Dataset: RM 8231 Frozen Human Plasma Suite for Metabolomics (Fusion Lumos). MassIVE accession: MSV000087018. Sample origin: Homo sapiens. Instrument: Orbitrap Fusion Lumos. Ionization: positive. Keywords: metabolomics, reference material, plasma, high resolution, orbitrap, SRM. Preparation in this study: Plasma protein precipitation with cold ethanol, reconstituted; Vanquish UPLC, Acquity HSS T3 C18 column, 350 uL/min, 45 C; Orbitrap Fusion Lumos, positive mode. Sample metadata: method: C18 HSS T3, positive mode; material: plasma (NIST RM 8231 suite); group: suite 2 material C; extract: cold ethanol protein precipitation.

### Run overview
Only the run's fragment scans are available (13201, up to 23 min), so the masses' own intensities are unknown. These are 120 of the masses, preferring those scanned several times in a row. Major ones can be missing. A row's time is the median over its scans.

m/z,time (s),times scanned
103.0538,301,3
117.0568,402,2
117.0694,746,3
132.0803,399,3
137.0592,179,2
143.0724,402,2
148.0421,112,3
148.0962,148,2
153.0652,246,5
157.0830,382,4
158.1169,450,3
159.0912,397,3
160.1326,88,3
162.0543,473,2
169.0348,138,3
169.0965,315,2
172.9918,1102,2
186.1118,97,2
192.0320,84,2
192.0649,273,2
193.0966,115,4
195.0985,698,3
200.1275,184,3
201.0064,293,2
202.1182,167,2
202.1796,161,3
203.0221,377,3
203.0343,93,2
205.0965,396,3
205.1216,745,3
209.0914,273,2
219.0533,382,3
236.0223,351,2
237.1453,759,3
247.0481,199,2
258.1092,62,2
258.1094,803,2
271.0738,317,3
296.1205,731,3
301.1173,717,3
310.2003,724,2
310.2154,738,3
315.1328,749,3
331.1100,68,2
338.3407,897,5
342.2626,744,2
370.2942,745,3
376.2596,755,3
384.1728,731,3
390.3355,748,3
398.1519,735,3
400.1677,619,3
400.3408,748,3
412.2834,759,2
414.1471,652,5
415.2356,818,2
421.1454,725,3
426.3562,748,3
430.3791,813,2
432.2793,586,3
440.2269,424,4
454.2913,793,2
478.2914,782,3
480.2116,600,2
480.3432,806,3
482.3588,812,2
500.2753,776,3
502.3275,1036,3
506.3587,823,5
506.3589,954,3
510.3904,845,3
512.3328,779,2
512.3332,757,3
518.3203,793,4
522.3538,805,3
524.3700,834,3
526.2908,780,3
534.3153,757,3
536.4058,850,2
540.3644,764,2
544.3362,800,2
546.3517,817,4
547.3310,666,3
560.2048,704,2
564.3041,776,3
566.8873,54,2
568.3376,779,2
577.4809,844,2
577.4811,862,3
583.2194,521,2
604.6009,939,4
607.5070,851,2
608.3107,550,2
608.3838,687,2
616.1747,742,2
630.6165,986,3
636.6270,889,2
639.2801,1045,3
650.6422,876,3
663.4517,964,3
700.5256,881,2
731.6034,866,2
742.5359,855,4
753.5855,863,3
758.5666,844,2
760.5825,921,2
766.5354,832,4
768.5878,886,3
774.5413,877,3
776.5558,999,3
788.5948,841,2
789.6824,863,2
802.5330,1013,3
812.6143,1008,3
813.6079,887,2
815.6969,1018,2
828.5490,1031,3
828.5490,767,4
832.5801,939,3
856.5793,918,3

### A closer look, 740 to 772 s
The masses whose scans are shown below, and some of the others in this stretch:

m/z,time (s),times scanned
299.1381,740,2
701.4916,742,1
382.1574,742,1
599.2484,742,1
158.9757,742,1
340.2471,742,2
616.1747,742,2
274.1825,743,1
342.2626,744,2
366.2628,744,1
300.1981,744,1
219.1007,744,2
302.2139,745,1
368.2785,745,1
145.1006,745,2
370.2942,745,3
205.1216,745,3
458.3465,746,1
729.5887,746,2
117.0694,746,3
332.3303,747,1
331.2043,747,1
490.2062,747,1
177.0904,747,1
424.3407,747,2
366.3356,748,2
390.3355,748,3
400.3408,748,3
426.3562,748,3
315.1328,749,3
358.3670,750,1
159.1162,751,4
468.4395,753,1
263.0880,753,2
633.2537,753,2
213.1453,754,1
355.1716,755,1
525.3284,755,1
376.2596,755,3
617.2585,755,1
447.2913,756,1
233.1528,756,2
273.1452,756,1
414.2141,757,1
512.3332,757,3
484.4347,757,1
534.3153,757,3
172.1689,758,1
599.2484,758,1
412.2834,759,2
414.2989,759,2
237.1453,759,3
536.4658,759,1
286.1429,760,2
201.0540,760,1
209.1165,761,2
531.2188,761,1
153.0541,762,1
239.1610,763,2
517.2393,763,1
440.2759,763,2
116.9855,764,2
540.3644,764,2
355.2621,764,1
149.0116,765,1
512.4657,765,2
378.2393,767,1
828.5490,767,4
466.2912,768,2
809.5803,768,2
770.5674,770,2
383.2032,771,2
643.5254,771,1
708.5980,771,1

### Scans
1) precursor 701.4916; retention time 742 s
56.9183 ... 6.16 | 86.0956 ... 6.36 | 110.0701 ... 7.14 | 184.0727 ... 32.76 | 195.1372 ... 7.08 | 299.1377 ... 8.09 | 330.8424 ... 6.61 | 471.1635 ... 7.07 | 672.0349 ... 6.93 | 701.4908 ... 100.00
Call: Small ions: 110.0701 C5H8N3+, 86.0956 C5H12N+. Commonly read as 110.0701 (histidine immonium), though other structures fit. Formula: undetermined. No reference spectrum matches.

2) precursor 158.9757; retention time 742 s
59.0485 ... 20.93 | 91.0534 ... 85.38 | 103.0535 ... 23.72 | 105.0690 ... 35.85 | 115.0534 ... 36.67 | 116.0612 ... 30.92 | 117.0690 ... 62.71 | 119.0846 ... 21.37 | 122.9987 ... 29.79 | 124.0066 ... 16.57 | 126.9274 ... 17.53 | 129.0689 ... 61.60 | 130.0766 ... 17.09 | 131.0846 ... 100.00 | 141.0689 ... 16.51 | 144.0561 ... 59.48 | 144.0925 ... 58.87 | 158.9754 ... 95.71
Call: Neutral losses: HCl to 122.9987. Formula: undetermined. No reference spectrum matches.

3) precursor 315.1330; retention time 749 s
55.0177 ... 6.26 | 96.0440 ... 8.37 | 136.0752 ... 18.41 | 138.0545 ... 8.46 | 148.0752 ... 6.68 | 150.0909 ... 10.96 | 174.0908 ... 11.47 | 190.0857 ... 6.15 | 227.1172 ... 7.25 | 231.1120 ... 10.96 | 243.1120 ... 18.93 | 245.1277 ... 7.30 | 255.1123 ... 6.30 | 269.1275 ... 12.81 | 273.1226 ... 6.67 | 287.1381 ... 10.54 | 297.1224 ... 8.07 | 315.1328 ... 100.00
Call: Likely formula C17H18N2O4 ([M+H]+, ion C17H19N2O4+). Estimated probability 0.76.
Peaks:
  m/z 55.0177 C3H3O+
  m/z 96.0440 C5H6NO+
  m/z 136.0752 C8H10NO+
  m/z 138.0545 C7H8NO2+
  m/z 148.0752 C9H10NO+
  m/z 150.0909 C9H12NO+
  m/z 174.0908 C11H12NO+
  m/z 190.0857 C11H12NO2+
  m/z 227.1172 C14H15N2O+
  m/z 231.1120 C13H15N2O2+
  m/z 243.1120 C14H15N2O2+
  m/z 245.1277 C14H17N2O2+
  m/z 269.1275 C16H17N2O2+
  m/z 315.1328 C17H19N2O4+ (precursor)

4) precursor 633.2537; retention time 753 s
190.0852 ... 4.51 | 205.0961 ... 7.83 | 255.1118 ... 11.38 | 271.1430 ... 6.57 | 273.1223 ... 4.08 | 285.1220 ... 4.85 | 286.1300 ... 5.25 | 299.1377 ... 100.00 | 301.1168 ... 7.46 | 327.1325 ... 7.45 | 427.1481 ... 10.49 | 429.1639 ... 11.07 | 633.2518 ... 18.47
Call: Ion formula probably C33H37N4O9+. Estimated probability 0.66.
Peaks:
  m/z 190.0852 C11H12NO2+
  m/z 205.0961 C11H13N2O2+
  m/z 255.1118 C15H15N2O2+
  m/z 271.1430 C16H19N2O2+
  m/z 273.1223 C15H17N2O3+
  m/z 285.1220 C16H17N2O3+
  m/z 299.1377 C17H19N2O3+
  m/z 301.1168 C16H17N2O4+
  m/z 327.1325 C18H19N2O4+
  m/z 427.1481 C22H23N2O7+
  m/z 429.1639 C22H25N2O7+
  m/z 633.2518 C33H37N4O9+ (precursor)

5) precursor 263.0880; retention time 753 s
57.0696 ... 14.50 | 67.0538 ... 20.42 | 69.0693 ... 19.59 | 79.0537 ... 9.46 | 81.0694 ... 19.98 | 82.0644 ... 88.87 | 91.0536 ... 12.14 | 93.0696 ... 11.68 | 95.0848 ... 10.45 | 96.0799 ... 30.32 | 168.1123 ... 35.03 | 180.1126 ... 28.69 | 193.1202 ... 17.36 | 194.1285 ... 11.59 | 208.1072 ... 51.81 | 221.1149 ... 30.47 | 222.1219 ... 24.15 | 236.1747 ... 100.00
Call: Ion formula C12H16NaO5+; adduct and structure open. This scan alone may not settle the call. Some main peaks are unassigned, so the spectrum may be mixed.

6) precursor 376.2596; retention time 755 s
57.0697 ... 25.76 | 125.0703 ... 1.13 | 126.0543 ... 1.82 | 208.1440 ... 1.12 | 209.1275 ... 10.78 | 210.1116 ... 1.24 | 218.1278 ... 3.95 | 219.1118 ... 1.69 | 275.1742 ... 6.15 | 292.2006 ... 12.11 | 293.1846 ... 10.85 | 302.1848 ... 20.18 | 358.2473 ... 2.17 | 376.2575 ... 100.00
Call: [M+H]+ of C21H33N3O3, probably CC(C)(C)C(=O)Nc1cc(NC(=O)C(C)(C)C)cc(NC(=O)C(C)(C)C)c1. Estimated probability 0.75.
Peaks:
  m/z 57.0697 C4H9+ (*C(C)(C)C)
  m/z 125.0703 C6H9N2O+
  m/z 126.0543 C6H8NO2+
  m/z 209.1275 C11H17N2O2+
  m/z 210.1116 C11H16NO3+
  m/z 218.1278 C12H16N3O+
  m/z 219.1118 C12H15N2O2+
  m/z 275.1742 C16H23N2O2+ (*c1cc(NC(=O)C(C)(C)C)cc(NC(=O)C(C)(C)C)c1)
  m/z 292.2006 C16H26N3O2+ (*Nc1cc(NC(=O)C(C)(C)C)cc(NC(=O)C(C)(C)C)c1)
  m/z 293.1846 C16H25N2O3+
  m/z 302.1848 C17H24N3O2+
  m/z 358.2473 C21H32N3O2+
  m/z 376.2575 C21H34N3O3+ (precursor)
Candidates for C21H33N3O3 [M+H]+, with the chance of each:
  CC(C)(C)C(=O)Nc1cc(NC(=O)C(C)(C)C)cc(NC(=O)C(C)(C)C)c1 75%
  not listed 25%

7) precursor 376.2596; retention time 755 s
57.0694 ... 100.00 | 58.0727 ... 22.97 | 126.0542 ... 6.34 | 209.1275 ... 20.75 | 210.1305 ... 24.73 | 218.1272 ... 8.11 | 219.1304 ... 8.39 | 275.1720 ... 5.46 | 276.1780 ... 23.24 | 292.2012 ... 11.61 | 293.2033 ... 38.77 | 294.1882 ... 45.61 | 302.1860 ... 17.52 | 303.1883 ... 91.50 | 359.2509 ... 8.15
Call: Tentatively CC(C)(C)C(=O)Nc1cc(NC(=O)C(C)(C)C)cc(NC(=O)C(C)(C)C)c1 (C21H33N3O3, [M+H]+). Some main peaks are unassigned, so the spectrum may be mixed.

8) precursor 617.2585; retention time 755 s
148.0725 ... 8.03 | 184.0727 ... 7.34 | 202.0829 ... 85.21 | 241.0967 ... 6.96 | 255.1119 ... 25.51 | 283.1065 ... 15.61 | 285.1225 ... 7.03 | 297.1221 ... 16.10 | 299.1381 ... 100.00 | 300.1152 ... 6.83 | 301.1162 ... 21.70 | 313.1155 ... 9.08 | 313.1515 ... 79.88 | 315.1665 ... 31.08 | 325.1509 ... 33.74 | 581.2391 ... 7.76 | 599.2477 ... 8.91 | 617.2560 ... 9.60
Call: Likely formula C33H36N4O8 ([M+H]+, ion C33H37N4O8+). Estimated probability 0.94. Class: Tetrapyrroles and derivatives.
Peaks:
  m/z 255.1119 C15H15N2O2+
  m/z 283.1065 C16H15N2O3+
  m/z 297.1221 C17H17N2O3+
  m/z 301.1162 C16H17N2O4+
  m/z 313.1155 C17H17N2O4+
  m/z 313.1515 C18H21N2O3+
  m/z 315.1665 C15H25NO6+•
  m/z 599.2477 C33H35N4O7+
  m/z 617.2560 C33H37N4O8+ (precursor)

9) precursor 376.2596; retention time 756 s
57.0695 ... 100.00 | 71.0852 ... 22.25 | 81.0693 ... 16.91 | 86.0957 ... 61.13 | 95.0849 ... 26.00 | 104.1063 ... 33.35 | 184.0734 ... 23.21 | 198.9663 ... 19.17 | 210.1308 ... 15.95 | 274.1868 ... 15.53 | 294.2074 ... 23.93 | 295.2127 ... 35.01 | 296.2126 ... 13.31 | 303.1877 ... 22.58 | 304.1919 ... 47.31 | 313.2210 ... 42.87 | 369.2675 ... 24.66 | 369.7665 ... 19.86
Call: Likely formula C21H33N3O3 ([M+H]+, ion C21H34N3O3+). This scan alone may not settle the call. Estimated probability 0.83.
Peaks:
  m/z 57.0695 C4H9+
  m/z 71.0852 C5H11+
  m/z 81.0693 C6H9+
  m/z 86.0957 C5H12N+
  m/z 95.0849 C7H11+
  m/z 104.1063 C5H14NO+
  m/z 294.2074 C20H26N2+•
  m/z 295.2127 C17H29NO3+•
  m/z 304.1919 C21H24N2+•
Candidates for C21H33N3O3 [M+H]+, with the chance of each:
  CC(C)(C)C(=O)Nc1cc(NC(=O)C(C)(C)C)cc(NC(=O)C(C)(C)C)c1 42%
  CC(C)(C)C(=O)Nc1ccc(NC(=O)C(C)(C)C)c(NC(=O)C(C)(C)C)c1 5%
  CC(C)(C)C(=O)Nc1cccc(NC(=O)C(C)(C)C)c1NC(=O)C(C)(C)C 4%
  CC(C)CC(=O)Nc1cc(NC(=O)C(C)(C)C)cc(NC(=O)C(C)(C)C)c1 4%
  N-[3,5-bis(2-methylbutanoylamino)phenyl]-2-methylbutanamide, CCC(C)C(=O)Nc1cc(NC(=O)C(C)CC)cc(NC(=O)C(C)CC)c1 3%
  not listed 42%

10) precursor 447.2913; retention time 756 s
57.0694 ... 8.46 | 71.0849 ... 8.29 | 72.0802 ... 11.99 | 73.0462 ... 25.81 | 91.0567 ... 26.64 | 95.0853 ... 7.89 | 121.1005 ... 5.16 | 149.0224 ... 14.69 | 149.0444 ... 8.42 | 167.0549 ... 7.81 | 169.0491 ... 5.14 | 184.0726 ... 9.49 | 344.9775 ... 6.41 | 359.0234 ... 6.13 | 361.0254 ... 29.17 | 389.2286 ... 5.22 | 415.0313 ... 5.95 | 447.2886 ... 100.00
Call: Small ions: 167.0549 C6H7N4O2+, 149.0444 C6H5N4O+, 121.1005 C9H13+, 95.0853 C7H11+, 72.0802 C4H10N+, 71.0849 C5H11+, 57.0694 C4H9+. Formula: undetermined. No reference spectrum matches.

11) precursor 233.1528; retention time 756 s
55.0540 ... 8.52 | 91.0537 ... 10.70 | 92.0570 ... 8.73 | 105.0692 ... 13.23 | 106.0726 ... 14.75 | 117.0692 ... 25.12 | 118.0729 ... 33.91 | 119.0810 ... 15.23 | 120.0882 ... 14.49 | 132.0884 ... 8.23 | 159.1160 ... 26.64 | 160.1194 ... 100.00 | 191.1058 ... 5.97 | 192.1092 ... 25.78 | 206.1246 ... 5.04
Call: Ion formula C15H21O2+; adduct and structure open. Some main peaks are unassigned, so the spectrum may be mixed.

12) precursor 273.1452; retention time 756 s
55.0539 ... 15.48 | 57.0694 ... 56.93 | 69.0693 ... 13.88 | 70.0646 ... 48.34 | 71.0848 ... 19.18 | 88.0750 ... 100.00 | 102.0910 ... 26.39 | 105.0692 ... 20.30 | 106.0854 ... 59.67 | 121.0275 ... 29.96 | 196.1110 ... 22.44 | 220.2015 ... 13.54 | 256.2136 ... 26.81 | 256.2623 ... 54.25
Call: Small ions: 106.0854 C4H12NO2+, 105.0692 C8H9+, 102.0910 C5H12NO+, 88.0750 C4H10NO+, 71.0848 C5H11+, 70.0646 C4H8N+, 69.0693 C5H9+, 57.0694 C4H9+, 55.0539 C4H7+. Commonly read as 70.0646 (proline immonium), though other structures fit. Formula: undetermined. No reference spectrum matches.

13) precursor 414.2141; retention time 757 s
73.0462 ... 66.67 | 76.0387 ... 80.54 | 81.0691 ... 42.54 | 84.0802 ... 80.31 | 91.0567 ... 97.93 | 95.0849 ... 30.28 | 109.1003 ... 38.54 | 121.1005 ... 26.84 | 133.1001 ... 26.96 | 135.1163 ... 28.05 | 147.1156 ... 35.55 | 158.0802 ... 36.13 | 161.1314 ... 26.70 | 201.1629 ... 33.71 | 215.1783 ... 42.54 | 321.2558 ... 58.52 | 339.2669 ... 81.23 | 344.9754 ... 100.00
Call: Comes out with scan 6, and together they fit one molecule, C21H33N3O3, as [M+H]+ there and [M+K]+ here. That would make the ion C21H33KN3O3+.
Peaks:
  m/z 76.0387 C2H6NO2+
  m/z 81.0691 C6H9+
  m/z 84.0802 C5H10N+
  m/z 95.0849 C7H11+
  m/z 109.1003 C8H13+
  m/z 121.1005 C9H13+
  m/z 133.1001 C10H13+
  m/z 135.1163 C10H15+
  m/z 147.1156 C11H15+
  m/z 158.0802 C7H12NO3+
  m/z 161.1314 C12H17+
  m/z 201.1629 C15H21+
  m/z 215.1783 C16H23+

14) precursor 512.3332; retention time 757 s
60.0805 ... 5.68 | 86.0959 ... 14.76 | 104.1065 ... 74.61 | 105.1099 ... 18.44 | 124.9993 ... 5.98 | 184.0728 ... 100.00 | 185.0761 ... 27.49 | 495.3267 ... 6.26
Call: Tentatively the lipid LPC 16:0;O (C24H50NO8P, [M+H]+). Estimated probability 0.98.
Peaks:
  m/z 60.0805 C3H10N+
  m/z 86.0959 C5H12N+
  m/z 104.1065 C5H14NO+
  m/z 124.9993 C2H6O4P+
  m/z 184.0728 C5H15NO4P+

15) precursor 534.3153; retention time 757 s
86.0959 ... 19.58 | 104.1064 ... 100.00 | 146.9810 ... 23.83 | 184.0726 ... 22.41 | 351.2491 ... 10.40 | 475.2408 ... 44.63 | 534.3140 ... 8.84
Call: Elutes with scan 14, and together they fit one molecule, C24H50NO8P, as [M+H]+ there and [M+Na]+ here. Tentatively the lipid LPC 16:0;O (C24H50NO8P, [M+Na]+). Estimated probability 0.96.
Peaks:
  m/z 86.0959 C5H12N+
  m/z 104.1064 C5H14NO+
  m/z 146.9810 C2H5NaO4P+
  m/z 351.2491 C19H36NaO4+
  m/z 475.2408 C21H41NaO8P+
  m/z 534.3140 C24H50NNaO8P+ (precursor)

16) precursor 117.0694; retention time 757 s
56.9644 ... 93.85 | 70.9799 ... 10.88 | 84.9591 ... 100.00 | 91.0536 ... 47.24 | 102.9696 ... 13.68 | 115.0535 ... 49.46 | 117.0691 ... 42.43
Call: Ion formula C9H9+; adduct and structure open. May be an in-source fragment. Some main peaks are unassigned, so the spectrum may be mixed.

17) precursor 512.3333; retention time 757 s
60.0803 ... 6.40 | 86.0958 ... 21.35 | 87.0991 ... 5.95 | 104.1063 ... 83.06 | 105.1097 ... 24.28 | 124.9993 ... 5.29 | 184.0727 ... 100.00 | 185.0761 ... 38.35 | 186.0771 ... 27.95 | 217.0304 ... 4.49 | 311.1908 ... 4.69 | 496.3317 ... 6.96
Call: Tentatively the lipid LPC 16:0;O (C24H50NO8P, [M+H]+). Estimated probability 0.95.
Peaks:
  m/z 60.0803 C3H10N+
  m/z 86.0958 C5H12N+
  m/z 104.1063 C5H14NO+
  m/z 124.9993 C2H6O4P+
  m/z 184.0727 C5H15NO4P+

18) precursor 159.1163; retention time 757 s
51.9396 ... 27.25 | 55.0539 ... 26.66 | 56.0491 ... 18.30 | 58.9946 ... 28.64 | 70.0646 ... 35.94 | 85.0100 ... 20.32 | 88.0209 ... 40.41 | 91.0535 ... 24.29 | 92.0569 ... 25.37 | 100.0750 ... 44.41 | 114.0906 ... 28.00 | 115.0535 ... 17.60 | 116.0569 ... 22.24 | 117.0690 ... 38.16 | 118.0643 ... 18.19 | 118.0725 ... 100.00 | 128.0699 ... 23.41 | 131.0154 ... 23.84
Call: Neutral losses: C3H6 to 117.0690, C5H8 to 91.0535. Small ions: 117.0690 C9H9+, 115.0535 C9H7+, 91.0535 C7H7+, 55.0539 C4H7+. Commonly read as 91.0535 (benzyl or tropylium), though other structures fit. Formula: undetermined. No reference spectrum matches.

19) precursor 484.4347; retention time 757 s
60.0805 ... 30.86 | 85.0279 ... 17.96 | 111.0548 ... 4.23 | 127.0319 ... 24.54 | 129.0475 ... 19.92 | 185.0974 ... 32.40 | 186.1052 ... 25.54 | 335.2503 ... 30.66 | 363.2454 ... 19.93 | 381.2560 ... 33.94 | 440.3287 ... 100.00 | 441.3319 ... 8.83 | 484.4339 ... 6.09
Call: Ion formula probably C29H58NO4+. This scan alone may not settle the call. Some main peaks are unassigned, so the spectrum may be mixed.

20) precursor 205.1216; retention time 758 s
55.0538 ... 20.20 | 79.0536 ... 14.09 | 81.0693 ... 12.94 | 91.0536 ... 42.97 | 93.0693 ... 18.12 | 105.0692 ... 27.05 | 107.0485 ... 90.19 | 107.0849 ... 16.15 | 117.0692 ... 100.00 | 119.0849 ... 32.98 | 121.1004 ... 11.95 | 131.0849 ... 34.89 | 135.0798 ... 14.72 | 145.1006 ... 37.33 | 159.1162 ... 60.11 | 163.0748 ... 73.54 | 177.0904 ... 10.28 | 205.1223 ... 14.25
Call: [M+H-H2O]+ of C13H18O3, probably 2-Hydroxyibuprofen, CC(C(=O)O)c1ccc(CC(C)(C)O)cc1. Estimated probability 0.90.
Peaks:
  m/z 55.0538 C4H7+
  m/z 79.0536 C6H7+
  m/z 81.0693 C6H9+
  m/z 91.0536 C7H7+ benzyl/tropylium
  m/z 93.0693 C7H9+
  m/z 105.0692 C8H9+
  m/z 107.0485 C7H7O+
  m/z 107.0849 C8H11+
  m/z 117.0692 C9H9+
  m/z 119.0849 C9H11+
  m/z 121.1004 C9H13+
  m/z 131.0849 C10H11+
  m/z 135.0798 C9H11O+
  m/z 145.1006 C11H13+
  m/z 159.1162 C12H15+
  m/z 163.0748 C10H11O2+
  m/z 177.0904 C11H13O2+
  m/z 205.1223 C13H17O2+ (precursor)
Candidates for C13H18O3 [M+H-H2O]+, with the chance of each:
  2-Hydroxyibuprofen, CC(C(=O)O)c1ccc(CC(C)(C)O)cc1 90%
  not listed 10%

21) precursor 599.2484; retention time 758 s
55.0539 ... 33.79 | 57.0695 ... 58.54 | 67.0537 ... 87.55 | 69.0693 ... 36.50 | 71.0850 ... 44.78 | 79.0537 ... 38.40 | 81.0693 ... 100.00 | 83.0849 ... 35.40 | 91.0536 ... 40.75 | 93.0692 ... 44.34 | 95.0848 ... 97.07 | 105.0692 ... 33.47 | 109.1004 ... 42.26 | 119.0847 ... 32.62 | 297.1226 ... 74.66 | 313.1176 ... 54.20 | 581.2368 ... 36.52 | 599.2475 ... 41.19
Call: Likely formula C33H34N4O7 ([M+H]+, ion C33H35N4O7+). This scan alone may not settle the call. Estimated probability 0.87.
Peaks:
  m/z 55.0539 C4H7+
  m/z 57.0695 C4H9+
  m/z 67.0537 C5H7+
  m/z 69.0693 C5H9+
  m/z 71.0850 C5H11+
  m/z 79.0537 C6H7+
  m/z 81.0693 C6H9+
  m/z 83.0849 C6H11+
  m/z 91.0536 C7H7+
  m/z 93.0692 C7H9+
  m/z 95.0848 C7H11+
  m/z 105.0692 C8H9+
  m/z 109.1004 C8H13+
  m/z 119.0847 C9H11+
  m/z 581.2368 C33H33N4O6+
  m/z 599.2475 C33H35N4O7+ (precursor)

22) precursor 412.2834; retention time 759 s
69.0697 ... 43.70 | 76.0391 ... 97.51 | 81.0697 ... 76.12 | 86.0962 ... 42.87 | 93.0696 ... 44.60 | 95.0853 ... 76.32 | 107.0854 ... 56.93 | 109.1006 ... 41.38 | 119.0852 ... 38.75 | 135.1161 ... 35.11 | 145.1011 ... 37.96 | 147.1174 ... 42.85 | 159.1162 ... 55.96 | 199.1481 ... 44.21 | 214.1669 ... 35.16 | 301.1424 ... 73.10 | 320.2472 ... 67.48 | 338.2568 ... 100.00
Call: Ion formula probably C26H38NO3+. Estimated probability 0.60.
Peaks:
  m/z 69.0697 C5H9+
  m/z 76.0391 C2H6NO2+
  m/z 81.0697 C6H9+
  m/z 86.0962 C5H12N+
  m/z 93.0696 C7H9+
  m/z 95.0853 C7H11+
  m/z 107.0854 C8H11+
  m/z 109.1006 C8H13+
  m/z 119.0852 C9H11+
  m/z 135.1161 C10H15+
  m/z 145.1011 C11H13+
  m/z 159.1162 C12H15+
  m/z 320.2472 C24H32+•

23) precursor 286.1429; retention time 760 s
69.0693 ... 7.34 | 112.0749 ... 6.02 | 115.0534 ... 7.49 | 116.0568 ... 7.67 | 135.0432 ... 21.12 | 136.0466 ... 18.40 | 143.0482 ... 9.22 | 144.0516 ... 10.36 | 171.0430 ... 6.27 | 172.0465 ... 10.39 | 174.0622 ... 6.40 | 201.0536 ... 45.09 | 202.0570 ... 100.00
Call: Ion formula C17H20NO3+; adduct and structure open. Some main peaks are unassigned, so the spectrum may be mixed.

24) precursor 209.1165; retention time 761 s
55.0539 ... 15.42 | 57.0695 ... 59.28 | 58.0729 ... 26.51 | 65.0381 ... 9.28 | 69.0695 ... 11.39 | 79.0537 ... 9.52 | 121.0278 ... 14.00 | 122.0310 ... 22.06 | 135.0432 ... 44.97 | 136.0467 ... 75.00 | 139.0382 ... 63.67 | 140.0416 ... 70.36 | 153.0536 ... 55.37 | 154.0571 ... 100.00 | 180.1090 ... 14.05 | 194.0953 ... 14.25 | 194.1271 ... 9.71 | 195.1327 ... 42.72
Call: Ion formula probably C12H17O3+. Some main peaks are unassigned, so the spectrum may be mixed.

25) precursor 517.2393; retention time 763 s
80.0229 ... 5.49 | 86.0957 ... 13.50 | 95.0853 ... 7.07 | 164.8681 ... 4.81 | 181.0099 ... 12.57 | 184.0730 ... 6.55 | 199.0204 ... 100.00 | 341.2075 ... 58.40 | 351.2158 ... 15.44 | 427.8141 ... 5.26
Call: Neutral losses: C6H8O6 to 341.2075. Small ions: 95.0853 C7H11+, 86.0957 C5H12N+. Formula: undetermined. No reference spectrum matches.

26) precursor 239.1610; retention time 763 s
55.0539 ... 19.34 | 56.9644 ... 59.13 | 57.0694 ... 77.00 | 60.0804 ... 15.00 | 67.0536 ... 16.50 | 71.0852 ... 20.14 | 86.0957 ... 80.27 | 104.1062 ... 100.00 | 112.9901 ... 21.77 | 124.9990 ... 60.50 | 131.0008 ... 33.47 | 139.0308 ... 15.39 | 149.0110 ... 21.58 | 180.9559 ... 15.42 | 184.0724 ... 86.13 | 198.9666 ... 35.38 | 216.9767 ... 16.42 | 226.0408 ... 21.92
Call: Small ions: 104.1062 C5H14NO+, 86.0957 C5H12N+, 71.0852 C5H11+, 60.0804 C3H10N+, 57.0694 C4H9+, 55.0539 C4H7+. Commonly read as 104.1062 (choline), though other structures fit. Formula: undetermined. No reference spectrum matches.

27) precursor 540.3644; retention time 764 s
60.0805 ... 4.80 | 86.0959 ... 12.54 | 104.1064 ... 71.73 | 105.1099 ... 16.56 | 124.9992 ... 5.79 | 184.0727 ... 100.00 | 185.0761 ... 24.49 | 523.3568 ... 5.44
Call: Tentatively the lipid LPC 18:0;O (C26H54NO8P, [M+H]+). Estimated probability 0.81.
Peaks:
  m/z 60.0805 C3H10N+
  m/z 86.0959 C5H12N+
  m/z 104.1064 C5H14NO+
  m/z 124.9992 C2H6O4P+
  m/z 184.0727 C5H15NO4P+

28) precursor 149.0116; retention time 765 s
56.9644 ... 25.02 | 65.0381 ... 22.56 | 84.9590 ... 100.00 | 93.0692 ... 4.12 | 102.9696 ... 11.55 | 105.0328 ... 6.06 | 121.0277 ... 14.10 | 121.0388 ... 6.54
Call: Reads as calcium adduct ion (CaC3H9O4+). This scan alone may not settle the call. Estimated probability 0.94.

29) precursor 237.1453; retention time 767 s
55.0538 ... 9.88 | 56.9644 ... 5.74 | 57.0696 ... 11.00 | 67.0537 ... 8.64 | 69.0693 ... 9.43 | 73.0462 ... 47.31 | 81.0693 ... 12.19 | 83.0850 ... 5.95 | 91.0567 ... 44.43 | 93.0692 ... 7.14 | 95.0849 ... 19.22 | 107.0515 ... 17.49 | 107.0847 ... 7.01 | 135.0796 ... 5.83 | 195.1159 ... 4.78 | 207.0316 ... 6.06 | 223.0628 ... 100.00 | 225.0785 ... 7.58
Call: Likely siloxane background ion. Estimated probability 0.95.

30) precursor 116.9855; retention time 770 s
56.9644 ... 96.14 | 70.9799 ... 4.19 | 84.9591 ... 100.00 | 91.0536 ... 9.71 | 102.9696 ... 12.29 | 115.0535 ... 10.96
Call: Likely inorganic or metal-containing ion. Estimated probability 0.80.

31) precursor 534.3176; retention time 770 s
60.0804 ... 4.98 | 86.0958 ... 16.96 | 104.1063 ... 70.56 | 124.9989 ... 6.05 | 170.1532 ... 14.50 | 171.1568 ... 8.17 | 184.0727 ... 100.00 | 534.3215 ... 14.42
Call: This mass peaks at the same time as that of scan 14, and together they fit one molecule, C24H50NO8P, as [M+H]+ there and [M+Na]+ here. From this scan alone: Likely the lipid PC 18:2 (C26H48NO8P, [M+H]+). Estimated probability 0.87.
Peaks:
  m/z 60.0804 C3H10N+
  m/z 86.0958 C5H12N+
  m/z 104.1063 C5H14NO+
  m/z 124.9989 C2H6O4P+
  m/z 170.1532 C10H20NO+
  m/z 184.0727 C5H15NO4P+
  m/z 534.3215 C26H49NO8P+ (precursor)

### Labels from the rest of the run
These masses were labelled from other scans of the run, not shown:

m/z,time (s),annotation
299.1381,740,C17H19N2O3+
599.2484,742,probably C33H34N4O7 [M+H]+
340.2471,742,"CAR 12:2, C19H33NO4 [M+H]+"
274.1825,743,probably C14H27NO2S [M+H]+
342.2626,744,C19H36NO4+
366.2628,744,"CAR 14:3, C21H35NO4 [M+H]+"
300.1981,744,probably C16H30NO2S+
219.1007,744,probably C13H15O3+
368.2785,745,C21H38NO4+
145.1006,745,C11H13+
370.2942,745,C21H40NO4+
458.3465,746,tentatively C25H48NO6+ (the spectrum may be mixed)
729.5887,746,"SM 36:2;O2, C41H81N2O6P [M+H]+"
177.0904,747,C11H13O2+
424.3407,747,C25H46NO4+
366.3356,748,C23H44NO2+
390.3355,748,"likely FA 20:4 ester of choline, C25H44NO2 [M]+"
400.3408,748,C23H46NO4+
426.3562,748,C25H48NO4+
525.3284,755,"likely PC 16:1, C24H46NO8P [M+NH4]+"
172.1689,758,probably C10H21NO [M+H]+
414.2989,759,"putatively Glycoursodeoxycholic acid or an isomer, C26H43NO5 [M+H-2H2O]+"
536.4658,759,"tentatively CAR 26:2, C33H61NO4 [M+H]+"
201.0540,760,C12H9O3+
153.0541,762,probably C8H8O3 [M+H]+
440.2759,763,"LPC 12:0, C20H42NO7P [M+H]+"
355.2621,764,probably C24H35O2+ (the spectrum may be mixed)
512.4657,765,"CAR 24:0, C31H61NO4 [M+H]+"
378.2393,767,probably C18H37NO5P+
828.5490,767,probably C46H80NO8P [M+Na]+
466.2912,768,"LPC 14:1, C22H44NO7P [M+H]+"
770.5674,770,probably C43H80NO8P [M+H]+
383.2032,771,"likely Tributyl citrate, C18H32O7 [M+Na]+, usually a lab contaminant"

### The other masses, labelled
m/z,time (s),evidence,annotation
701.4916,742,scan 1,unlabelled
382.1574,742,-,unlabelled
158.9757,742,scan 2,unlabelled
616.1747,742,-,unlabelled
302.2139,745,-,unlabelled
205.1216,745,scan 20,"likely 2-Hydroxyibuprofen, C13H18O3 [M+H-H2O]+"
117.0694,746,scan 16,probably C9H9+ (the spectrum may be mixed)
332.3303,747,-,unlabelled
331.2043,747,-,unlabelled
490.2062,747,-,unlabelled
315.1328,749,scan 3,probably C17H18N2O4 [M+H]+
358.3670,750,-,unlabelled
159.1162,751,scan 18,unlabelled
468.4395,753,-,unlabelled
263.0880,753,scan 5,probably C12H16NaO5+ (the spectrum may be mixed)
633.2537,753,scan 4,tentatively C33H37N4O9+
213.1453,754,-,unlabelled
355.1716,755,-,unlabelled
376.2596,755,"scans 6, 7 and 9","likely CC(C)(C)C(=O)Nc1cc(NC(=O)C(C)(C)C)cc(NC(=O)C(C)(C)C)c1, C21H33N3O3 [M+H]+, usually a lab contaminant"
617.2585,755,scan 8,probably C33H36N4O8 [M+H]+
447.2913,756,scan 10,unlabelled
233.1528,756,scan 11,probably C15H21O2+ (the spectrum may be mixed)
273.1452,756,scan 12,unlabelled
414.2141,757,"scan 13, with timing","probably [M+K]+ of the molecule that gives 376.2596 (C21H33N3O3), usually a lab contaminant"
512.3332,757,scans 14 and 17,"tentatively LPC 16:0;O, C24H50NO8P [M+H]+"
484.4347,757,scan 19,tentatively C29H58NO4+ (the spectrum may be mixed)
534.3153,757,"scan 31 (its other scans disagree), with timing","likely PC 18:2, C26H48NO8P [M+H]+, though it may just be [M+Na]+ of the molecule that gives 512.3332 (tentatively LPC 16:0;O)"
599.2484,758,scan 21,probably C33H34N4O7 [M+H]+
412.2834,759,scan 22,tentatively C26H38NO3+
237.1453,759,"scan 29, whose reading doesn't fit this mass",unlabelled
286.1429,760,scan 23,probably C17H20NO3+ (the spectrum may be mixed)
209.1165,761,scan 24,tentatively C12H17O3+ (the spectrum may be mixed)
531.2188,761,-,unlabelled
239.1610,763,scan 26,unlabelled
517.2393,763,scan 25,unlabelled
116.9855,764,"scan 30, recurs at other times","probably an inorganic or metal-containing ion (perhaps background, or a peak's tail)"
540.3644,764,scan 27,"tentatively LPC 18:0;O, C26H54NO8P [M+H]+"
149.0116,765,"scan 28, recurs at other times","probably a calcium adduct ion (perhaps background, or a peak's tail)"
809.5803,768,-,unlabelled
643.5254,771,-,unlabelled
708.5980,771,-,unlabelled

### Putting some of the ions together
- At 755 s, 2 masses probably come from one molecule, likely CC(C)(C)C(=O)Nc1cc(NC(=O)C(C)(C)C)cc(NC(=O)C(C)(C)C)c1 (C21H33N3O3), usually a lab contaminant: 376.2596 [M+H]+ and 414.2141 [M+K]+.